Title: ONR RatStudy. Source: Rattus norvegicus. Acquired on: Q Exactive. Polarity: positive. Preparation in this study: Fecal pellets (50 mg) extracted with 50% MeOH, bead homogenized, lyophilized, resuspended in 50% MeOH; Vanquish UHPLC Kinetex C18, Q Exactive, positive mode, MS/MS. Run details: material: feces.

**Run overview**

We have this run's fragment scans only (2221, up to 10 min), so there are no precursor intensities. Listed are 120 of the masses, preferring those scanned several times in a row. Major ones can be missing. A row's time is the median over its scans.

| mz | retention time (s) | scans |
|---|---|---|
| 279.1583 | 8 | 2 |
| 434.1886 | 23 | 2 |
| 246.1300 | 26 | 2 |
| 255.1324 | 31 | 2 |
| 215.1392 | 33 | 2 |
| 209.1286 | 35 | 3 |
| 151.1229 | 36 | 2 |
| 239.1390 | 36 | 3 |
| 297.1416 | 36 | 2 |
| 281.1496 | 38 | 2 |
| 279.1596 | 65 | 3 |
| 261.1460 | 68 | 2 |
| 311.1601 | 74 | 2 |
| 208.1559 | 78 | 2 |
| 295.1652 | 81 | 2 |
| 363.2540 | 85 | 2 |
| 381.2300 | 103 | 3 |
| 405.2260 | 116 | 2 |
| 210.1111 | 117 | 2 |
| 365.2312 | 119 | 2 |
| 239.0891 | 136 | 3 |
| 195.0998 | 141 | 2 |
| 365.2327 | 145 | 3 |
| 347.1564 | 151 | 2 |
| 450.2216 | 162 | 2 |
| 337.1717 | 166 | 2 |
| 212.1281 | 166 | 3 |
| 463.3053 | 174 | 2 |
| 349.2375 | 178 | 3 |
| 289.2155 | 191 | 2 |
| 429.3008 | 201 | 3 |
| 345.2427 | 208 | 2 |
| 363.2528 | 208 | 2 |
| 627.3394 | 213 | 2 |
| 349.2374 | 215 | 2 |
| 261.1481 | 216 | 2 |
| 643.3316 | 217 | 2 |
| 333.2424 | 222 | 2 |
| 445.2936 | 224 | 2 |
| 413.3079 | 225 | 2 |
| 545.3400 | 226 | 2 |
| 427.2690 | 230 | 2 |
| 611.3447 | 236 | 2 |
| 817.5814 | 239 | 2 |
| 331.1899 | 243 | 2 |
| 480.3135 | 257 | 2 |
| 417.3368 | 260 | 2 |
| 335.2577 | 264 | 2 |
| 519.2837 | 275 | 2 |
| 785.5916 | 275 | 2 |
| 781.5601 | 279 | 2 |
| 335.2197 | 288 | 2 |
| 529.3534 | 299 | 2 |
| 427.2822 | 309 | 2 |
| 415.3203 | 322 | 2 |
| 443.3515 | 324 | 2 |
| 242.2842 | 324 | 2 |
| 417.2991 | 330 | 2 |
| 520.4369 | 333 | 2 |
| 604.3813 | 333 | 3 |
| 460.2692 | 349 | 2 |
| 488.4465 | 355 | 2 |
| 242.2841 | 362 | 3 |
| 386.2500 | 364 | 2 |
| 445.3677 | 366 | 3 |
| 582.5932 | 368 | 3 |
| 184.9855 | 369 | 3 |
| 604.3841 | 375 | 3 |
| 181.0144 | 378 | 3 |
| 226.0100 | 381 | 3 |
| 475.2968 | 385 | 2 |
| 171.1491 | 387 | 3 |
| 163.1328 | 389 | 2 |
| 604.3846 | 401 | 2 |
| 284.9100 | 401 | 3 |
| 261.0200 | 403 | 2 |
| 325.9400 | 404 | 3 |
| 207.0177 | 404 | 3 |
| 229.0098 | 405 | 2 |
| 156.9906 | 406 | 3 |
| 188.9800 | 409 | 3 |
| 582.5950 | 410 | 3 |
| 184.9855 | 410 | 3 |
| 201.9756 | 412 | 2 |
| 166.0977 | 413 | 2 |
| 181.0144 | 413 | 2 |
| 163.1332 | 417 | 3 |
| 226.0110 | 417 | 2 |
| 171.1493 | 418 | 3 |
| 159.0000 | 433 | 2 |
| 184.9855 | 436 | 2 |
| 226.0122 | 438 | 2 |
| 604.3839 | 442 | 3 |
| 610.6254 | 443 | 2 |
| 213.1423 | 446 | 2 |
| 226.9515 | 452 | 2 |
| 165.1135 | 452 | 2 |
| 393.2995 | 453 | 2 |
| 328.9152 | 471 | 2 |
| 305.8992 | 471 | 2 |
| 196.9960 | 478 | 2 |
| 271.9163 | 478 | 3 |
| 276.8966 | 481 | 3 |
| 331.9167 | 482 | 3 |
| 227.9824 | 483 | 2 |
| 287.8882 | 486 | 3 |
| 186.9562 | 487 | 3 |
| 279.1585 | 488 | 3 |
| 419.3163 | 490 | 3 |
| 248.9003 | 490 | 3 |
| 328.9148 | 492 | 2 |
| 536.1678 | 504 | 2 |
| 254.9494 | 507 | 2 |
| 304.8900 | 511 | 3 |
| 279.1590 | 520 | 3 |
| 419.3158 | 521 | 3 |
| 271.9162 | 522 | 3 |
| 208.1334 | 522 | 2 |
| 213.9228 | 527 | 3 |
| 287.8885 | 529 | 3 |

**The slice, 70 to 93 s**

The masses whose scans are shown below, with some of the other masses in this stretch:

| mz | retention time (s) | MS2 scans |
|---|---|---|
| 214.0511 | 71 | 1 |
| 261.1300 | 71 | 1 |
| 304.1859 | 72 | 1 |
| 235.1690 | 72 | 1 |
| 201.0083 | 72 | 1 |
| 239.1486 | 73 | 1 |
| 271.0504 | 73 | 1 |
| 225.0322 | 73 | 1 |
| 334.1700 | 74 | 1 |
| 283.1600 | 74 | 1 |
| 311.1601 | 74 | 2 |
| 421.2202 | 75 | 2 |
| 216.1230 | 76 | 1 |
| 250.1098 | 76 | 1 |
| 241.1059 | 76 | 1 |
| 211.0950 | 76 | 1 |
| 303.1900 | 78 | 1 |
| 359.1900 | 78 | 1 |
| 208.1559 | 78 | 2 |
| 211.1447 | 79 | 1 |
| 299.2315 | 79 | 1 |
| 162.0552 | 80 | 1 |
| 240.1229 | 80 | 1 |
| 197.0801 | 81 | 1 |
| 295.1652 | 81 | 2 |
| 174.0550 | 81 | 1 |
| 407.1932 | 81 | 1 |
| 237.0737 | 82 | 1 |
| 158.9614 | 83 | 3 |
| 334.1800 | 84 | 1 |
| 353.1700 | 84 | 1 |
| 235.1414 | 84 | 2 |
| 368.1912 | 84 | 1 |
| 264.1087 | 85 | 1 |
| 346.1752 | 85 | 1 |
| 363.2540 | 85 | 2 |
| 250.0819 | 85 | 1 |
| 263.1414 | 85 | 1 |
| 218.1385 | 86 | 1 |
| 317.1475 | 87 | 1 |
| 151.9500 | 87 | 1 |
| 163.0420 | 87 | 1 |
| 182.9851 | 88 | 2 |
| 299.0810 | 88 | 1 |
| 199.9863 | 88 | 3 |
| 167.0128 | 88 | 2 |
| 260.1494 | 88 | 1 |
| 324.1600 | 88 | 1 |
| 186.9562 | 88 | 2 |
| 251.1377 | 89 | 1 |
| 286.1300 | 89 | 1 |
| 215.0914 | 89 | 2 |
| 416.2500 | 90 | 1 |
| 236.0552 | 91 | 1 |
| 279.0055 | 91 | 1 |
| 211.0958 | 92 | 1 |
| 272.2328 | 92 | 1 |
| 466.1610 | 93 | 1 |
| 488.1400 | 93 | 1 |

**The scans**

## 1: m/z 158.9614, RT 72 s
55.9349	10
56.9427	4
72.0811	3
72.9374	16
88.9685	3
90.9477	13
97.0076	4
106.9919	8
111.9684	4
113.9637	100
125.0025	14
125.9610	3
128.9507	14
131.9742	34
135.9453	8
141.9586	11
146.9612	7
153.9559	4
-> Likely salt cluster ion.

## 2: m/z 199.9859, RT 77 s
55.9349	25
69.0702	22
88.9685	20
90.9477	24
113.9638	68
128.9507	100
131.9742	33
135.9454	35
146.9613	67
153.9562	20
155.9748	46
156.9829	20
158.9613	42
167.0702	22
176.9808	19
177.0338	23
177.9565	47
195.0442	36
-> Likely inorganic or metal-containing ion.

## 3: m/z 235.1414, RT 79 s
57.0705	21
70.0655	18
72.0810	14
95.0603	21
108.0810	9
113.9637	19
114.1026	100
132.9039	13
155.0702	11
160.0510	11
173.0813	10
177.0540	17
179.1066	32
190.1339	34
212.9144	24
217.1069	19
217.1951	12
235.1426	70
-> By mass alone: 108.0810 C7H10N+, 95.0603 C5H7N2+, 72.0810 C4H10N+, 70.0655 C4H8N+, 57.0705 C4H9+. No formula scored well. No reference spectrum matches.

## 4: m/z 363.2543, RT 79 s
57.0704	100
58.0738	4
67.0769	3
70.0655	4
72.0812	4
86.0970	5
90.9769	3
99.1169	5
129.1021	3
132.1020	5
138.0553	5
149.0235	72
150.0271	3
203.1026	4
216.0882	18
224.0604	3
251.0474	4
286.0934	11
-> C22H35O4+; most likely C22H34O4 as [M+H]+. No structure assigned. Class: Benzene and substituted derivatives. A better scan would help confirm this.

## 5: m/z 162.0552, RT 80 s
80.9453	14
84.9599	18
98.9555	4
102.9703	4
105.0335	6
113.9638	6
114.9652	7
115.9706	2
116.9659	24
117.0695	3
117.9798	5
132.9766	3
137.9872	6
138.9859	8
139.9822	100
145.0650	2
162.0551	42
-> Best ion formula, uncertain: C9H8NO2+. May be an in-source fragment. Much of the strong signal is not assigned to this ion.

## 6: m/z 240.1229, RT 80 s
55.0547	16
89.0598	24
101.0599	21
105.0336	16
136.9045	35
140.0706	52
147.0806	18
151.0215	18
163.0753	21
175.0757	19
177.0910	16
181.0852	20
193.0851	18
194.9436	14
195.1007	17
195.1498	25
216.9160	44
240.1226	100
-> Neutral losses: CH3NO to 195.1007. C12H18NO4+; most likely C12H17NO4 as [M+H]+. No structure assigned. A better scan would help confirm this.

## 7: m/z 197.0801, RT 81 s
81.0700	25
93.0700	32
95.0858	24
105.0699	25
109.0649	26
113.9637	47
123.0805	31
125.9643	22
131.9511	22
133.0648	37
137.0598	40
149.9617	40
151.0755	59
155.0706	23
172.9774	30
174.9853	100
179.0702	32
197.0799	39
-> Neutral losses: H2O to 179.0702, CH2O2 to 151.0755, C2H4O2 to 137.0598, CH2O2 + H2O to 133.0648. By mass alone: 105.0699 C8H9+, 95.0858 C7H11+, 93.0700 C7H9+, 81.0700 C6H9+. No formula scored well. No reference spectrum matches.

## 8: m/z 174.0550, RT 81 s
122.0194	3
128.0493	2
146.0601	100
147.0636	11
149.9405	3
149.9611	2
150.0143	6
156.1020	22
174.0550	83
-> C10H8NO2+; most likely C10H7NO2 as [M+H]+. No structure assigned.
Structure candidates for C10H7NO2 [M+H]+, most likely first: 48% 2-quinolinecarboxylic acid, O=C(O)c1ccc2ccccc2n1; 52% none of these

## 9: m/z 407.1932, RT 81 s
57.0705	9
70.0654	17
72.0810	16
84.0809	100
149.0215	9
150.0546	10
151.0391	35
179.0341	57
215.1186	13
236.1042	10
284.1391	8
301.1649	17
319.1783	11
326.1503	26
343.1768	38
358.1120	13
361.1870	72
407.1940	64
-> Neutral losses: CH2O2 to 361.1870, CH2O2 + H2O to 343.1768. By mass alone: 84.0809 C5H10N+, 72.0810 C4H10N+, 70.0654 C4H8N+, 57.0705 C4H9+. Ranked ion formulas (unconfirmed): C19H27N4O6+ 0.29. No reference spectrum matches.

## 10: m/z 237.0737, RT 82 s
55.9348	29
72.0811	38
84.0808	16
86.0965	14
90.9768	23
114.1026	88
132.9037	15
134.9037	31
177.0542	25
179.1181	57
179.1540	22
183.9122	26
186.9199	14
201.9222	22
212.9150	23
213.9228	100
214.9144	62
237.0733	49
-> By mass alone: 86.0965 C5H12N+, 84.0808 C5H10N+, 72.0811 C4H10N+. No formula scored well. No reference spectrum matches.

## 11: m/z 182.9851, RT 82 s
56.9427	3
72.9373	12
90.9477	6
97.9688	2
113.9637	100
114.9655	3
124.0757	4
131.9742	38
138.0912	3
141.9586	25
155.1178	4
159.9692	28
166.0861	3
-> Likely inorganic or metal-containing ion.

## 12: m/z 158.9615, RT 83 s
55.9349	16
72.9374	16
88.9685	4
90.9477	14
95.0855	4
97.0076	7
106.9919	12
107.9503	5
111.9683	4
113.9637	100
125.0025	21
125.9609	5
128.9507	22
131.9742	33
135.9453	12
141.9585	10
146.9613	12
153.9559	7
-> Likely salt cluster ion.

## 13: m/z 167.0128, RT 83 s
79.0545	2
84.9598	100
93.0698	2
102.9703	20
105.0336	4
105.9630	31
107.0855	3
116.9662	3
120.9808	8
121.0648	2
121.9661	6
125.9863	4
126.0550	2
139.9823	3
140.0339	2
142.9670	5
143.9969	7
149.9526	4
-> Likely inorganic or metal-containing ion.

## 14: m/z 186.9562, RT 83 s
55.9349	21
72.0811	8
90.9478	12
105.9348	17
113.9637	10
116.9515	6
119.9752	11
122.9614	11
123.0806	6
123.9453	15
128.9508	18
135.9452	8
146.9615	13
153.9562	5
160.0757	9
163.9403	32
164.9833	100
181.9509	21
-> Likely inorganic or metal-containing ion.

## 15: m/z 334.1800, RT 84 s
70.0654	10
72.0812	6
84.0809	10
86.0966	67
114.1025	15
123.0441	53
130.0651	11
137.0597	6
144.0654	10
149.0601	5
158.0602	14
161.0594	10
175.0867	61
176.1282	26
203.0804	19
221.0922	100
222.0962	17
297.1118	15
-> By mass alone: 144.0654 C6H10NO3+, 130.0651 C9H8N+, 86.0966 C5H12N+, 84.0809 C5H10N+, 70.0654 C4H8N+. Ranked ion formulas (unconfirmed): C14H28N3O4S+ 0.25. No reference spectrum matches.

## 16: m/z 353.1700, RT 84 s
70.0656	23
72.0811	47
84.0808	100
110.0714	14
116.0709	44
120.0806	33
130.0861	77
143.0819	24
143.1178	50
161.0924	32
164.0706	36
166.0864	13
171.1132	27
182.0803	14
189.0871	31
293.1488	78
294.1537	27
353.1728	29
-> Neutral losses: C2H4O2 to 293.1488. By mass alone: 120.0806 C8H10N+, 116.0709 C5H10NO2+, 84.0808 C5H10N+, 72.0811 C4H10N+, 70.0656 C4H8N+. Ranked ion formulas (unconfirmed): C17H25N2O6+ 0.27. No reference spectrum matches.

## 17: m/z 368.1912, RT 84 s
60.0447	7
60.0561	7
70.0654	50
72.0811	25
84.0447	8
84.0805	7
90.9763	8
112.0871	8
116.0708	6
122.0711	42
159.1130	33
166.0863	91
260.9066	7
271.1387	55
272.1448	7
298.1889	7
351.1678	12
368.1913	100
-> By mass alone: 84.0805 C5H10N+, 84.0447 C4H6NO+, 72.0811 C4H10N+, 70.0654 C4H8N+, 60.0447 C2H6NO+. No formula scored well. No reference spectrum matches.

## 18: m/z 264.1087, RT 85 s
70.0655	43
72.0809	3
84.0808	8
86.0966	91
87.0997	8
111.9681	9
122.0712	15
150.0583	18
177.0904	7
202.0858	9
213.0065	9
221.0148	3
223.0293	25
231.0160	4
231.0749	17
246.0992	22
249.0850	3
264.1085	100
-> Neutral losses: H2O to 246.0992. Best ion formula, uncertain: C11H14N5O3+. A better scan would help confirm this.

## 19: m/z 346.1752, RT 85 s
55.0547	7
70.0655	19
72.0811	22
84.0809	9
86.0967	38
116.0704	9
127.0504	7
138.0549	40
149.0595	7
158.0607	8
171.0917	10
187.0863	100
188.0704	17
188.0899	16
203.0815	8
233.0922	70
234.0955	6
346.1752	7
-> By mass alone: 116.0704 C5H10NO2+, 86.0967 C5H12N+, 84.0809 C5H10N+, 72.0811 C4H10N+, 70.0655 C4H8N+. Ranked ion formulas (unconfirmed): C18H24N3O4+ 0.46. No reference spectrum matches. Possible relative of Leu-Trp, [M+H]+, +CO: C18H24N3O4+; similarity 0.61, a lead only.

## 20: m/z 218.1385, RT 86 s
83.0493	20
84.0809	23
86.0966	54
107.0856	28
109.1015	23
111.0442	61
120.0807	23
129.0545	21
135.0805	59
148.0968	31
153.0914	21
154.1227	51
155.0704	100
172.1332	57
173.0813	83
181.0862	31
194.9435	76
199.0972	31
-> Assigned product ions: 173.0813 C8H13O4+, 155.0704 C8H11O3+, 135.0805 C9H11O+, 111.0442 C6H7O2+. Ion formula C10H20NO4+; adduct and structure open.

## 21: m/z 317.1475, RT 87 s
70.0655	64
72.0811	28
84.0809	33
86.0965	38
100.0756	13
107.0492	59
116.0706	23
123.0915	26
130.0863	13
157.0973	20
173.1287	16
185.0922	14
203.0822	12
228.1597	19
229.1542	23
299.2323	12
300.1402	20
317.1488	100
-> Best ion formula, uncertain: C15H22N2NaO4+. Another ion of the same compound would help confirm this.

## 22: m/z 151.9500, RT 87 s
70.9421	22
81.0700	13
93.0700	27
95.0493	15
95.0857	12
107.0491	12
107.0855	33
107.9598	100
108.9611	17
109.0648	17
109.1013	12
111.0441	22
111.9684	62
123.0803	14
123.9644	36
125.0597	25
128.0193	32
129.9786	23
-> Neutral losses: CO2 to 107.9598. No formula scored well. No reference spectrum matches.

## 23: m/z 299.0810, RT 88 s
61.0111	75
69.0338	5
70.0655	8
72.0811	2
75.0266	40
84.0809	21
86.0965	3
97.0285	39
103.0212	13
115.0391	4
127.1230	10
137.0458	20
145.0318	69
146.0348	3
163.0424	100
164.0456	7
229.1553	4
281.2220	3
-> Assigned ions: 163.0424 C6H11O3S+, 145.0318 C6H9O2S+, 61.0111 C2H5S+. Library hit: 5'-Methylthioinosine; C11H14N4O4S; [M+H]+; CSCC1OC(n2cnc3c(=O)nc[nH]c32)C(O)C1O.

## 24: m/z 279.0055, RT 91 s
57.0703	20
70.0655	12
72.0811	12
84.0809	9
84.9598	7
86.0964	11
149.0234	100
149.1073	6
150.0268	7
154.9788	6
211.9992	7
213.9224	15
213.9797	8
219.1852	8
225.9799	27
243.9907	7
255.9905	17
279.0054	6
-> By mass alone: 72.0811 C4H10N+, 70.0655 C4H8N+, 57.0703 C4H9+. No formula scored well. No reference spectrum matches.

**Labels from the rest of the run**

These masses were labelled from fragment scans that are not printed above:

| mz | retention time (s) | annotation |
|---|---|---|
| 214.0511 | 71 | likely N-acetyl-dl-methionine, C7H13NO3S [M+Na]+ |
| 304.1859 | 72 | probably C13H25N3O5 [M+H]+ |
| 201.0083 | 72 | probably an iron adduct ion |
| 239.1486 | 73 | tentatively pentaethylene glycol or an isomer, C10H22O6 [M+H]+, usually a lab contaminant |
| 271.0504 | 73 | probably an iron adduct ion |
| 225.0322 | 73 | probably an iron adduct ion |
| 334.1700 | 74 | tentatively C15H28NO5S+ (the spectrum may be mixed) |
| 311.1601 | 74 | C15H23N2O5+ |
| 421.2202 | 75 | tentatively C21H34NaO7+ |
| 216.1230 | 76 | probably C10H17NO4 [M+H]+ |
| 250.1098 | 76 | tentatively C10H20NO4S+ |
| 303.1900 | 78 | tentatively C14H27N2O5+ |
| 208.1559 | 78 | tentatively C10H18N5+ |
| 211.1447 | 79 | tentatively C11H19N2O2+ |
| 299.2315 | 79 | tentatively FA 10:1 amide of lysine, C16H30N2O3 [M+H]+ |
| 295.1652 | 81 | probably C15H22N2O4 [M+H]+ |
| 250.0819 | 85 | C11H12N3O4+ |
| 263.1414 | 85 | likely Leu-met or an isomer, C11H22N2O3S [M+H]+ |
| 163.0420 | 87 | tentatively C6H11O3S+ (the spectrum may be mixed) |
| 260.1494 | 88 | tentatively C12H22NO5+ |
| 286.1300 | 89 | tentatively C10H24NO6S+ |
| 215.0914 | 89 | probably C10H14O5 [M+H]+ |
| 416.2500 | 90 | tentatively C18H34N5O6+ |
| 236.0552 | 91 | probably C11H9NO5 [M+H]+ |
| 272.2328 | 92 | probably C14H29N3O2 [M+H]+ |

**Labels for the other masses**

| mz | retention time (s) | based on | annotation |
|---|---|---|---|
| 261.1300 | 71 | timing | probably [M+Na]+ of the molecule that gives 239.1486 (tentatively pentaethylene glycol or an isomer), usually a lab contaminant |
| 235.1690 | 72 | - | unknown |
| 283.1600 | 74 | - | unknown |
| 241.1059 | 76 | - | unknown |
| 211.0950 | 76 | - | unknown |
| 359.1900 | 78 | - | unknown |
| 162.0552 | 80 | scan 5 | tentatively C9H8NO2+ (the spectrum may be mixed) |
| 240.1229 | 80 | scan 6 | probably C12H17NO4 [M+H]+ |
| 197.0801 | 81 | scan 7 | unknown |
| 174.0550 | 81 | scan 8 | probably C10H7NO2 [M+H]+ |
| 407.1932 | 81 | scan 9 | unknown |
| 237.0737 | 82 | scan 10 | unknown |
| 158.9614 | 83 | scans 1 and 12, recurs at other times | probably a salt cluster ion (perhaps background, or a peak's tail) |
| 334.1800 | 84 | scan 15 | unknown |
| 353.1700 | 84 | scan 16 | unknown |
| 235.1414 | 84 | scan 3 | unknown |
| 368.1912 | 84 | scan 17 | unknown |
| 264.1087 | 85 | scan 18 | tentatively C11H14N5O3+ |
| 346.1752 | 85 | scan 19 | unknown |
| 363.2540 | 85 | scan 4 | probably C22H34O4 [M+H]+ |
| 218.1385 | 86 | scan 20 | C10H20NO4+ |
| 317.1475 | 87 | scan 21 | tentatively C15H22N2NaO4+ |
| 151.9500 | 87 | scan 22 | unknown |
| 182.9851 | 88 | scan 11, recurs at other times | probably an inorganic or metal-containing ion (perhaps background, or a peak's tail) |
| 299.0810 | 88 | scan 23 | putatively 5'-Methylthioinosine, C11H14N4O4S [M+H]+ |
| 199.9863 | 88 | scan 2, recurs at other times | probably an inorganic or metal-containing ion (perhaps background, or a peak's tail) |
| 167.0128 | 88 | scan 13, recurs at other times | probably an inorganic or metal-containing ion (perhaps background, or a peak's tail) |
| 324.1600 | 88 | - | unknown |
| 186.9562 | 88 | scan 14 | probably an inorganic or metal-containing ion |
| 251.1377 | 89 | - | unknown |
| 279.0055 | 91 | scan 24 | unknown |
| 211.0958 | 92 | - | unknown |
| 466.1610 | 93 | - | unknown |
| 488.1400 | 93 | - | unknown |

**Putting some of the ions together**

- At 73 s, 2 masses probably come from one molecule, tentatively pentaethylene glycol or an isomer (C10H22O6), usually a lab contaminant: 239.1486 [M+H]+ and 261.1300 [M+Na]+.